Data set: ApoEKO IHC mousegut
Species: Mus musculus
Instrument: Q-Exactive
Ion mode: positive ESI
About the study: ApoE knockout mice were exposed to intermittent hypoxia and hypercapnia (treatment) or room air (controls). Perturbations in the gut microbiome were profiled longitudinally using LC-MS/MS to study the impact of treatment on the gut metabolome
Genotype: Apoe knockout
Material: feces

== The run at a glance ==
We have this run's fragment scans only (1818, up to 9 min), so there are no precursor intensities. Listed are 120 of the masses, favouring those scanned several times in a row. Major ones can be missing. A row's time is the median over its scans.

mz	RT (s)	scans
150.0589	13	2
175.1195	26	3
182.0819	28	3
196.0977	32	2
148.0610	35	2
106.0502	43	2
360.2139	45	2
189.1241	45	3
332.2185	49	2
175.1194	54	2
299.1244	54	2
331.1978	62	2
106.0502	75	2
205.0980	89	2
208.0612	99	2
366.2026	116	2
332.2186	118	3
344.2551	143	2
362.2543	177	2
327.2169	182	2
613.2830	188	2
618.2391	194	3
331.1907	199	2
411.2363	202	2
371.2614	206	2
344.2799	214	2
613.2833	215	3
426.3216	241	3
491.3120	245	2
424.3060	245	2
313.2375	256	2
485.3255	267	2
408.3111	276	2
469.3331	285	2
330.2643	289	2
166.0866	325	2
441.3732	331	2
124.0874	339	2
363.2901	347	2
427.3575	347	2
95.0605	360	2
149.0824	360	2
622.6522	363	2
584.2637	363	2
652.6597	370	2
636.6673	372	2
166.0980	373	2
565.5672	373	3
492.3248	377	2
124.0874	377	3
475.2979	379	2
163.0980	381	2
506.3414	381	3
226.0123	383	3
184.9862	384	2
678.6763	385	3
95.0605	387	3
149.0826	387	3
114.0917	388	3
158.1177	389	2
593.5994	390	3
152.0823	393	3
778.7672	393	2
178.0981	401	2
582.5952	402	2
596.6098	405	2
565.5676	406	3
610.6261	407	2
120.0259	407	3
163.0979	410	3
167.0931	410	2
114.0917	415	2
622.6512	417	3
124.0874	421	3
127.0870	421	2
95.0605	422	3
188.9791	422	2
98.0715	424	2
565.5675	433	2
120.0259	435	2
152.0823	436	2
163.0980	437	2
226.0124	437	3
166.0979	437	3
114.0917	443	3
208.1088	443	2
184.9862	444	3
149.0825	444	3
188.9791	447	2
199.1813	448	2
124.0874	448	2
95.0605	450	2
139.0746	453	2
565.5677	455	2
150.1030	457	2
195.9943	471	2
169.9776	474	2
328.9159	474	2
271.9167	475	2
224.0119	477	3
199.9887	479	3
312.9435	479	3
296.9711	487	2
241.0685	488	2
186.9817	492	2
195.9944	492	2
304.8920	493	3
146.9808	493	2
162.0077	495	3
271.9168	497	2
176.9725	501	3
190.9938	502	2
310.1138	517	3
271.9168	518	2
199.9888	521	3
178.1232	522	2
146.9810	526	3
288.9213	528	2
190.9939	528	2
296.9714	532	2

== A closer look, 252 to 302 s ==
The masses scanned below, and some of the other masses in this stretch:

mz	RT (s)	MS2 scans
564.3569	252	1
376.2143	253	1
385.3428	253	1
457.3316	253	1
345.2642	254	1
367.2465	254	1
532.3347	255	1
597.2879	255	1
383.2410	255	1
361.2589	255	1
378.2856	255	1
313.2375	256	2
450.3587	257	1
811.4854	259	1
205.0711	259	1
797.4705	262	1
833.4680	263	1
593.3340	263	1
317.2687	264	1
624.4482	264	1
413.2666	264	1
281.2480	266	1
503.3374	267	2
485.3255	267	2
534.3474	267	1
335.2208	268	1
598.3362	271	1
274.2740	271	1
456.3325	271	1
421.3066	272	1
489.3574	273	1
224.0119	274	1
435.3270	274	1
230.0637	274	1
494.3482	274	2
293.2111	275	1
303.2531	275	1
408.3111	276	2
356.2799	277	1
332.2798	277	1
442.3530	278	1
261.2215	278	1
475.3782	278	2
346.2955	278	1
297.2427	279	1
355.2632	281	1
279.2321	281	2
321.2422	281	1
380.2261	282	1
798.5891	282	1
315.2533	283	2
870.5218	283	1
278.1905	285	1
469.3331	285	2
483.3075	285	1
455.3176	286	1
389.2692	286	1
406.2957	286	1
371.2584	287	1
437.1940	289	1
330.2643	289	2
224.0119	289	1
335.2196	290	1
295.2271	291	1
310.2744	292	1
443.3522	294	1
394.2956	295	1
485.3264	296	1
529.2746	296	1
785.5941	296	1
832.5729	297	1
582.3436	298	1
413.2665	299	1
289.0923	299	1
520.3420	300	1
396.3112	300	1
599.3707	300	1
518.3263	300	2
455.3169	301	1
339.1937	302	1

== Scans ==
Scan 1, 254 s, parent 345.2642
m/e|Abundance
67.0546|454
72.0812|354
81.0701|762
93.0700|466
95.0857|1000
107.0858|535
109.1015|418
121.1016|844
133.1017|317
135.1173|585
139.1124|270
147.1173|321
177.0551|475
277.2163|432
Small ions: 135.1173 C10H15+, 121.1016 C9H13+, 107.0858 C8H11+, 95.0857 C7H11+, 81.0701 C6H9+. No confident formula. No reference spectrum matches.

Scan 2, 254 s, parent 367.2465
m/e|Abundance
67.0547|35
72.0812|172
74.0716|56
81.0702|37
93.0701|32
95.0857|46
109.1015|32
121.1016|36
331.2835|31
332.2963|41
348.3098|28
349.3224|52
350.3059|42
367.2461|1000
Small ions: 121.1016 C9H13+, 95.0857 C7H11+, 81.0702 C6H9+, 74.0716 C2H8N3+, 72.0812 C4H10N+. No confident formula. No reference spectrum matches.

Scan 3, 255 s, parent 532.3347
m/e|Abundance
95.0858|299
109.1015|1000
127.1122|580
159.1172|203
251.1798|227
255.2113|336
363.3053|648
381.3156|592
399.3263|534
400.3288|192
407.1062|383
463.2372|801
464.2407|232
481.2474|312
Small ions: 159.1172 C12H15+, 127.1122 C8H15O+, 109.1015 C8H13+, 95.0858 C7H11+. No confident formula. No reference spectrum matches.

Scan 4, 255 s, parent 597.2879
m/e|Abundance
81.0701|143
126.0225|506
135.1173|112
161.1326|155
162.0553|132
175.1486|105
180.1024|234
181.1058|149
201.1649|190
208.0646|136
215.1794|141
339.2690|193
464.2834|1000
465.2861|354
The ion is C26H49N2O9S2+. Confidence 0.99. Likely class: Steroids and steroid derivatives.

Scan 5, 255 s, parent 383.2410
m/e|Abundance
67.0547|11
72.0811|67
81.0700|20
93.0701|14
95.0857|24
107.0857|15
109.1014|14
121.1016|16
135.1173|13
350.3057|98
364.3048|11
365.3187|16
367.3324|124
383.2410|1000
Best ion formula, uncertain: C19H36NaO6+. This ion alone may not settle the call.

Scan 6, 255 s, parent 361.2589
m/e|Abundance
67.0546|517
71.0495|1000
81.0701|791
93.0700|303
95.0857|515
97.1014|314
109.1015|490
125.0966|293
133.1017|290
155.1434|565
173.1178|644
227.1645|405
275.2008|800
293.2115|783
A weak lead: FA 18:1;O4 methyl ester, C19H36O6, [M+H]+. Confidence 0.57.

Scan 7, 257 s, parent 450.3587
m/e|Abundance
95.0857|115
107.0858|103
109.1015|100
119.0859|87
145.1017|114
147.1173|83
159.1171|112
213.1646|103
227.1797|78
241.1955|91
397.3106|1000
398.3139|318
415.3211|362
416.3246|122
Neutral losses: H2O + NH3 to 415.3211. C27H48NO4+; most likely C27H44O4 as [M+NH4]+. No structure assigned. Confidence 0.90.
Ranked candidates for C27H44O4 [M+NH4]+:
- 3beta,7alpha-Dihydroxy-5-cholestenoate, CC(CCCC(C)C1CCC2C3C(O)C=C4CC(O)CCC4(C)C3CCC12C)C(=O)O: 0.17
- CC(CCCC(C)C1CCC2C3=CCC4CC(O)CCC4(C)C3CC(O)C21C)C(=O)O (in silico): 0.03
- not listed: 0.80

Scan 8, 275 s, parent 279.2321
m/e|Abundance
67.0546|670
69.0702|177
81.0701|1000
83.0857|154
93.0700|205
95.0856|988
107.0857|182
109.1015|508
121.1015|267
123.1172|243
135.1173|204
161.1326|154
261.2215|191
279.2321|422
The ion is C18H31O2+. Confidence 1.00. Likely class: Fatty Acyls. Possibly formed in the source.

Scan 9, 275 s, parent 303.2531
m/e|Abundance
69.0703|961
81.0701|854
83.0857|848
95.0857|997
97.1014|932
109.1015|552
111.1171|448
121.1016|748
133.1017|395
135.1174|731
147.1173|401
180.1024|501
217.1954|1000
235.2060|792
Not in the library, but it fragments like Nephrosteranic acid (CCCCCCCCCCCC1OC(=O)C(C)C1C(=O)O) offset by +4.0313 = +H4. Formula C17H34O4, [M+H]+. The formula is firmer than the structure.

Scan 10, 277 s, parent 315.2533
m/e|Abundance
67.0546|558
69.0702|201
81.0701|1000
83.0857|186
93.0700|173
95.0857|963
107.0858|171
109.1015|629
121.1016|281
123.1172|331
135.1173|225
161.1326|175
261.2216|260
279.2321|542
C18H35O4+; most likely C18H34O4 as [M+H]+. No structure assigned. Confidence 0.82.

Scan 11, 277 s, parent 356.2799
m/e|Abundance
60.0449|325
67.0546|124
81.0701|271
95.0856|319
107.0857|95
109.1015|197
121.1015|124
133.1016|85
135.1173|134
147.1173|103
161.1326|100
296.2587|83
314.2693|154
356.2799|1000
The ion is C20H38NO4+. Confidence 1.00.

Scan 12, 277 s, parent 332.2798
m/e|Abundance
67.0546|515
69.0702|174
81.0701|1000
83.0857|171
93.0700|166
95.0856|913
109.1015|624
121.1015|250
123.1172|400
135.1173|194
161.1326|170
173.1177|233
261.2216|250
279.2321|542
C18H38NO4+; most likely C18H34O4 as [M+NH4]+. No structure assigned. Confidence 0.98.

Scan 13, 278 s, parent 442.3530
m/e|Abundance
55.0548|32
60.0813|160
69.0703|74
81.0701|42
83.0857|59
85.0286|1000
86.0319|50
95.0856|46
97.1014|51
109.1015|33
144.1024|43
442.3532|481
Fragments are those of a acylcarnitine. Mass fits CAR 18:1;O, C25H47NO5, as [M+H]+.

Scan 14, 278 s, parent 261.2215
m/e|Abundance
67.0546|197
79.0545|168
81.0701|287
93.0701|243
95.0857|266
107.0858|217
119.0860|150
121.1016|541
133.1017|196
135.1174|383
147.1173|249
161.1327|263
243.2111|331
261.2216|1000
The ion is C18H29O+. Confidence 1.00.

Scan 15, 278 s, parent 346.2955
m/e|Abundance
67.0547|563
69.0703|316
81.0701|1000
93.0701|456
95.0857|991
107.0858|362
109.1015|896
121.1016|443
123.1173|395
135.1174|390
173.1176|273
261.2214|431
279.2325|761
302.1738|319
C19H40NO4+; most likely C19H36O4 as [M+NH4]+. No structure assigned. Confidence 0.92.

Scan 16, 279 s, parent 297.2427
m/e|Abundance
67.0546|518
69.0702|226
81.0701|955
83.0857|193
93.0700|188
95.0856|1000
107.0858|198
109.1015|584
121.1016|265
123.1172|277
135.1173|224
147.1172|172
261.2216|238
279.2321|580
The ion is C18H33O3+. Confidence 1.00.

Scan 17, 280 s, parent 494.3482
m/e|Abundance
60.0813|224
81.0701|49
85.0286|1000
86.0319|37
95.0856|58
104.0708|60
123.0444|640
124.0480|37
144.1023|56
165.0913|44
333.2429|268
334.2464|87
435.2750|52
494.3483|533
CAR 21:4;O2, C28H47NO6, [M+H]+; acylcarnitine by its class-specific fragments.

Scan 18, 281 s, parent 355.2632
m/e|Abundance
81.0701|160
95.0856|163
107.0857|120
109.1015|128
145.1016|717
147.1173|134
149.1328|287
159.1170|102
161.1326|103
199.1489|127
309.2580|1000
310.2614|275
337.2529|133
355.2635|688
The ion is C24H35O2+. Possibly formed in the source. Confidence 1.00.

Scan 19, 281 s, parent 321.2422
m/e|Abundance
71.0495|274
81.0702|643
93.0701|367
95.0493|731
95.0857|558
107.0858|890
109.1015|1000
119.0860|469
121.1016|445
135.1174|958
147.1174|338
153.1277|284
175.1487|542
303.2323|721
C20H33O3+; most likely C20H32O3 as [M+H]+. No structure assigned. Confidence 0.77.

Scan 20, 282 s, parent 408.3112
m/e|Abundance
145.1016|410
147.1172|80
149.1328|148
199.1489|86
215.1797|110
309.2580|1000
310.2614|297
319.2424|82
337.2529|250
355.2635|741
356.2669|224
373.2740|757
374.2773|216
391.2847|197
Tentative: 12-Ketolithocholic acid (C24H38O4, [M+NH4]+), CC(CCC(=O)O)C1CCC2C3CCC4CC(O)CCC4(C)C3CC(=O)C12C, or a close isomer.

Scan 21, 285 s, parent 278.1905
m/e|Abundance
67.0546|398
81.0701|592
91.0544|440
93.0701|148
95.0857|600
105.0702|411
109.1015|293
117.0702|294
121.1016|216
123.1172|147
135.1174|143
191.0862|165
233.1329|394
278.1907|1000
The ion is C20H24N+. Confidence 1.00.

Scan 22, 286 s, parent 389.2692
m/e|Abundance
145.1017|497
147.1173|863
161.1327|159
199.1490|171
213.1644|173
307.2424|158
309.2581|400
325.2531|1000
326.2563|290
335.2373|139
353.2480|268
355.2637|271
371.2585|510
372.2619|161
The ion is C24H37O4+. Confidence 1.00.

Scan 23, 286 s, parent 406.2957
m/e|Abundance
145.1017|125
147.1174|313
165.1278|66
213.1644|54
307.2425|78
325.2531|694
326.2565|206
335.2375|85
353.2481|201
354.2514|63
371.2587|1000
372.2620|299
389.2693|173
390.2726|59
The ion is C24H40NO4+. Confidence 1.00.

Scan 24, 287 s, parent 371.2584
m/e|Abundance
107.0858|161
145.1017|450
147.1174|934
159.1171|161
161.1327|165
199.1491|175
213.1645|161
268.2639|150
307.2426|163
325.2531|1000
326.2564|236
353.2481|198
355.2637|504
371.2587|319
The ion is C24H35O3+. Confidence 1.00. Likely class: Steroids and steroid derivatives.

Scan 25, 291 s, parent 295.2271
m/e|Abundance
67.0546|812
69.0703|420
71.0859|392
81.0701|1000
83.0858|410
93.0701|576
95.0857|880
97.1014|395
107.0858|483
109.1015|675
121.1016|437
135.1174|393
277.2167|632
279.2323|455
The ion is C18H31O3+. Confidence 1.00.

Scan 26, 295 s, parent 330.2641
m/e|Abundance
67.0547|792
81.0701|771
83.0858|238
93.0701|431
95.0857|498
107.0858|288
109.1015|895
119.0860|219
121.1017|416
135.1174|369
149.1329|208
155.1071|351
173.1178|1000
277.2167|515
The ion is C18H36NO4+. Confidence 1.00.

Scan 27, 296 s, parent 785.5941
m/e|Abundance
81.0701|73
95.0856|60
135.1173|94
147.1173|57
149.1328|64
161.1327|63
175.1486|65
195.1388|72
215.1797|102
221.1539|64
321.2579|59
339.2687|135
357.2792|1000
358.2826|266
The ion is C48H81O8+. Confidence 1.00. Likely class: Steroids and steroid derivatives.

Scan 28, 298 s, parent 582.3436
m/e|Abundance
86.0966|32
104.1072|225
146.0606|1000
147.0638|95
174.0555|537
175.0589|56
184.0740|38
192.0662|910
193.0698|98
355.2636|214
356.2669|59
C34H48NO7+; most likely C34H47NO7 as [M+H]+. No structure assigned. Confidence 0.91.
Ranked candidates for C34H47NO7 [M+H]+:
- CC(CCC(=O)O)C1CCC2C3C(O)CC4CC(OC(=O)CC5C(=O)Nc6ccccc65)CCC4(C)C3CC(O)C12C (in silico): 0.19
- not listed: 0.81

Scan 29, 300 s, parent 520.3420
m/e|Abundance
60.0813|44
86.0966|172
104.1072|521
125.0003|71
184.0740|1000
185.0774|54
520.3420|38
LPC 18:2, C26H50NO7P, [M+H]+; lysophosphatidylcholine by its class-specific fragments.

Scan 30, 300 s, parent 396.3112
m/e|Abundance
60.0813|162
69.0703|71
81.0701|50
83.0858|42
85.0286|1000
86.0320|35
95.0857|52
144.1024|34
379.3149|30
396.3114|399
acylcarnitine; CAR 16:2; C23H41NO4; [M+H]+.

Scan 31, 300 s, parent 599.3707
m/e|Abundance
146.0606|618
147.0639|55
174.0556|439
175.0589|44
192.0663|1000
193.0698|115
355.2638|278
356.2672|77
Appears at about the same time as scan 28, and the two masses fit one molecule, C34H47NO7, as [M+H]+ there and [M+NH4]+ here. So this ion is probably C34H51N2O7+.
Ranked candidates for C34H47NO7 [M+NH4]+:
- CC(CCC(=O)O)C1CCC2C3C(O)CC4CC(OC(=O)CC5C(=O)Nc6ccccc65)CCC4(C)C3CC(O)C12C (in silico): 0.15
- not listed: 0.85

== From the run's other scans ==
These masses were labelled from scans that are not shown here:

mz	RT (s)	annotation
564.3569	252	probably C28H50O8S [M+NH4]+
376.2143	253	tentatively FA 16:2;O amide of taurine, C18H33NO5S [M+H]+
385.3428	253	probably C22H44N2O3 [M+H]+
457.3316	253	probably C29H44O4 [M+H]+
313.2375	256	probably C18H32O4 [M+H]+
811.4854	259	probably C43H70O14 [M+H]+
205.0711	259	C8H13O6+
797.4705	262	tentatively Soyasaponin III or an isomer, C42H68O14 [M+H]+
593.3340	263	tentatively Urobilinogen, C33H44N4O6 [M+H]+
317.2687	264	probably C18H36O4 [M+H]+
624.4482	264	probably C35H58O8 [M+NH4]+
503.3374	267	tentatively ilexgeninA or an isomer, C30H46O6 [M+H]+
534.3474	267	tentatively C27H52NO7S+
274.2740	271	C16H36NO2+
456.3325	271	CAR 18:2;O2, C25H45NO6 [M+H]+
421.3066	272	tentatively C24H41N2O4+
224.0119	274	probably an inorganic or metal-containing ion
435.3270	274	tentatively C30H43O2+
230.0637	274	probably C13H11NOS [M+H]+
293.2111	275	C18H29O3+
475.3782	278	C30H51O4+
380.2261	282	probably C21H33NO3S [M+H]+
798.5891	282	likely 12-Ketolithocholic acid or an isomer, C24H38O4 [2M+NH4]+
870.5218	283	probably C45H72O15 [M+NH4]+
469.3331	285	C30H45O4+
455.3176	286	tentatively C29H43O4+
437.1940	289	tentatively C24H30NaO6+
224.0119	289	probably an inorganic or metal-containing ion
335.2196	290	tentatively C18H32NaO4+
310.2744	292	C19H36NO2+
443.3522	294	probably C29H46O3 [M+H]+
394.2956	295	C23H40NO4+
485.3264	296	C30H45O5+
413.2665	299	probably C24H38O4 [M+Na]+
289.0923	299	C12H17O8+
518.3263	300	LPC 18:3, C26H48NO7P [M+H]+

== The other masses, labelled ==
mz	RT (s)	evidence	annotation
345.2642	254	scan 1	unassigned
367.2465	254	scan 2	unassigned
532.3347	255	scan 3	unassigned
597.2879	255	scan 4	C26H49N2O9S2+
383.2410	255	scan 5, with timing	probably [M+Na]+ of the molecule that gives 361.2589 (tentatively FA 18:1;O4 methyl ester)
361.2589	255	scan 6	tentatively FA 18:1;O4 methyl ester, C19H36O6 [M+H]+
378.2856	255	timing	probably [M+NH4]+ of the molecule that gives 361.2589 (tentatively FA 18:1;O4 methyl ester)
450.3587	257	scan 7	probably C27H44O4 [M+NH4]+
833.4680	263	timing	probably [M+Na]+ of the molecule that gives 811.4854 (C43H70O14)
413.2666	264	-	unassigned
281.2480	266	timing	probably [M+H-2H2O]+ of the molecule that gives 317.2687 (C18H36O4)
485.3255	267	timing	probably [M+H-H2O]+ of the molecule that gives 503.3374 (tentatively ilexgeninA or an isomer)
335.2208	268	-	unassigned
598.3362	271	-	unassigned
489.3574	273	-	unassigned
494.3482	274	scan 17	CAR 21:4;O2, C28H47NO6 [M+H]+
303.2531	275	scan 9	probably C17H34O4 [M+H]+
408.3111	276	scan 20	tentatively 12-Ketolithocholic acid or an isomer, C24H38O4 [M+NH4]+
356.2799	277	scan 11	C20H38NO4+
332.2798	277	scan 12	probably C18H34O4 [M+NH4]+
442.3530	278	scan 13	CAR 18:1;O, C25H47NO5 [M+H]+
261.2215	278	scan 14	C18H29O+
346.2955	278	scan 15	probably C19H36O4 [M+NH4]+
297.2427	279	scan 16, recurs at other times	C18H33O3+ (perhaps background, or a peak's tail)
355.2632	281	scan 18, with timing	probably [M+H-2H2O]+ of the molecule that gives 798.5891 (likely 12-Ketolithocholic acid or an isomer)
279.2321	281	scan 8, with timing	probably [M+H-2H2O]+ of the molecule that gives 315.2533 (C18H34O4)
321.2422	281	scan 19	probably C20H32O3 [M+H]+
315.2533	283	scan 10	probably C18H34O4 [M+H]+
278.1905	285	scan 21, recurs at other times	C20H24N+ (perhaps background, or a peak's tail)
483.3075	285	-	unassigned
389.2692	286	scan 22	C24H37O4+
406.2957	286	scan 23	C24H40NO4+
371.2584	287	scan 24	C24H35O3+
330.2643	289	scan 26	C18H36NO4+
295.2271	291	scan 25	C18H31O3+
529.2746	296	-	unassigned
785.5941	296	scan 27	C48H81O8+
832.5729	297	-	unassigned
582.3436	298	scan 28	probably C34H47NO7 [M+H]+
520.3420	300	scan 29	LPC 18:2, C26H50NO7P [M+H]+
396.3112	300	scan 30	CAR 16:2, C23H41NO4 [M+H]+
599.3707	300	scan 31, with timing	probably [M+NH4]+ of the molecule that gives 582.3436 (C34H47NO7)
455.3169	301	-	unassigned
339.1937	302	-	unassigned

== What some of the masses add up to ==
- At 255 s, 3 masses probably come from one molecule, tentatively FA 18:1;O4 methyl ester (C19H36O6): 361.2589 [M+H]+, 383.2410 [M+Na]+ and 378.2856 [M+NH4]+.
- At 259 s, 2 masses probably come from one molecule, C43H70O14: 811.4854 [M+H]+ and 833.4680 [M+Na]+.
- At 264 s, 2 masses probably come from one molecule, C18H36O4: 317.2687 [M+H]+ and 281.2480 [M+H-2H2O]+.
- At 267 s, 2 masses probably come from one molecule, tentatively ilexgeninA or an isomer (C30H46O6): 503.3374 [M+H]+ and 485.3255 [M+H-H2O]+.
- At 282 s, 2 masses probably come from one molecule, likely 12-Ketolithocholic acid or an isomer (C24H38O4): 798.5891 [2M+NH4]+ and 355.2632 [M+H-2H2O]+.
- At 283 s, 2 masses probably come from one molecule, C18H34O4: 315.2533 [M+H]+ and 279.2321 [M+H-2H2O]+.
- At 298 s, 2 masses probably come from one molecule, C34H47NO7: 582.3436 [M+H]+ and 599.3707 [M+NH4]+.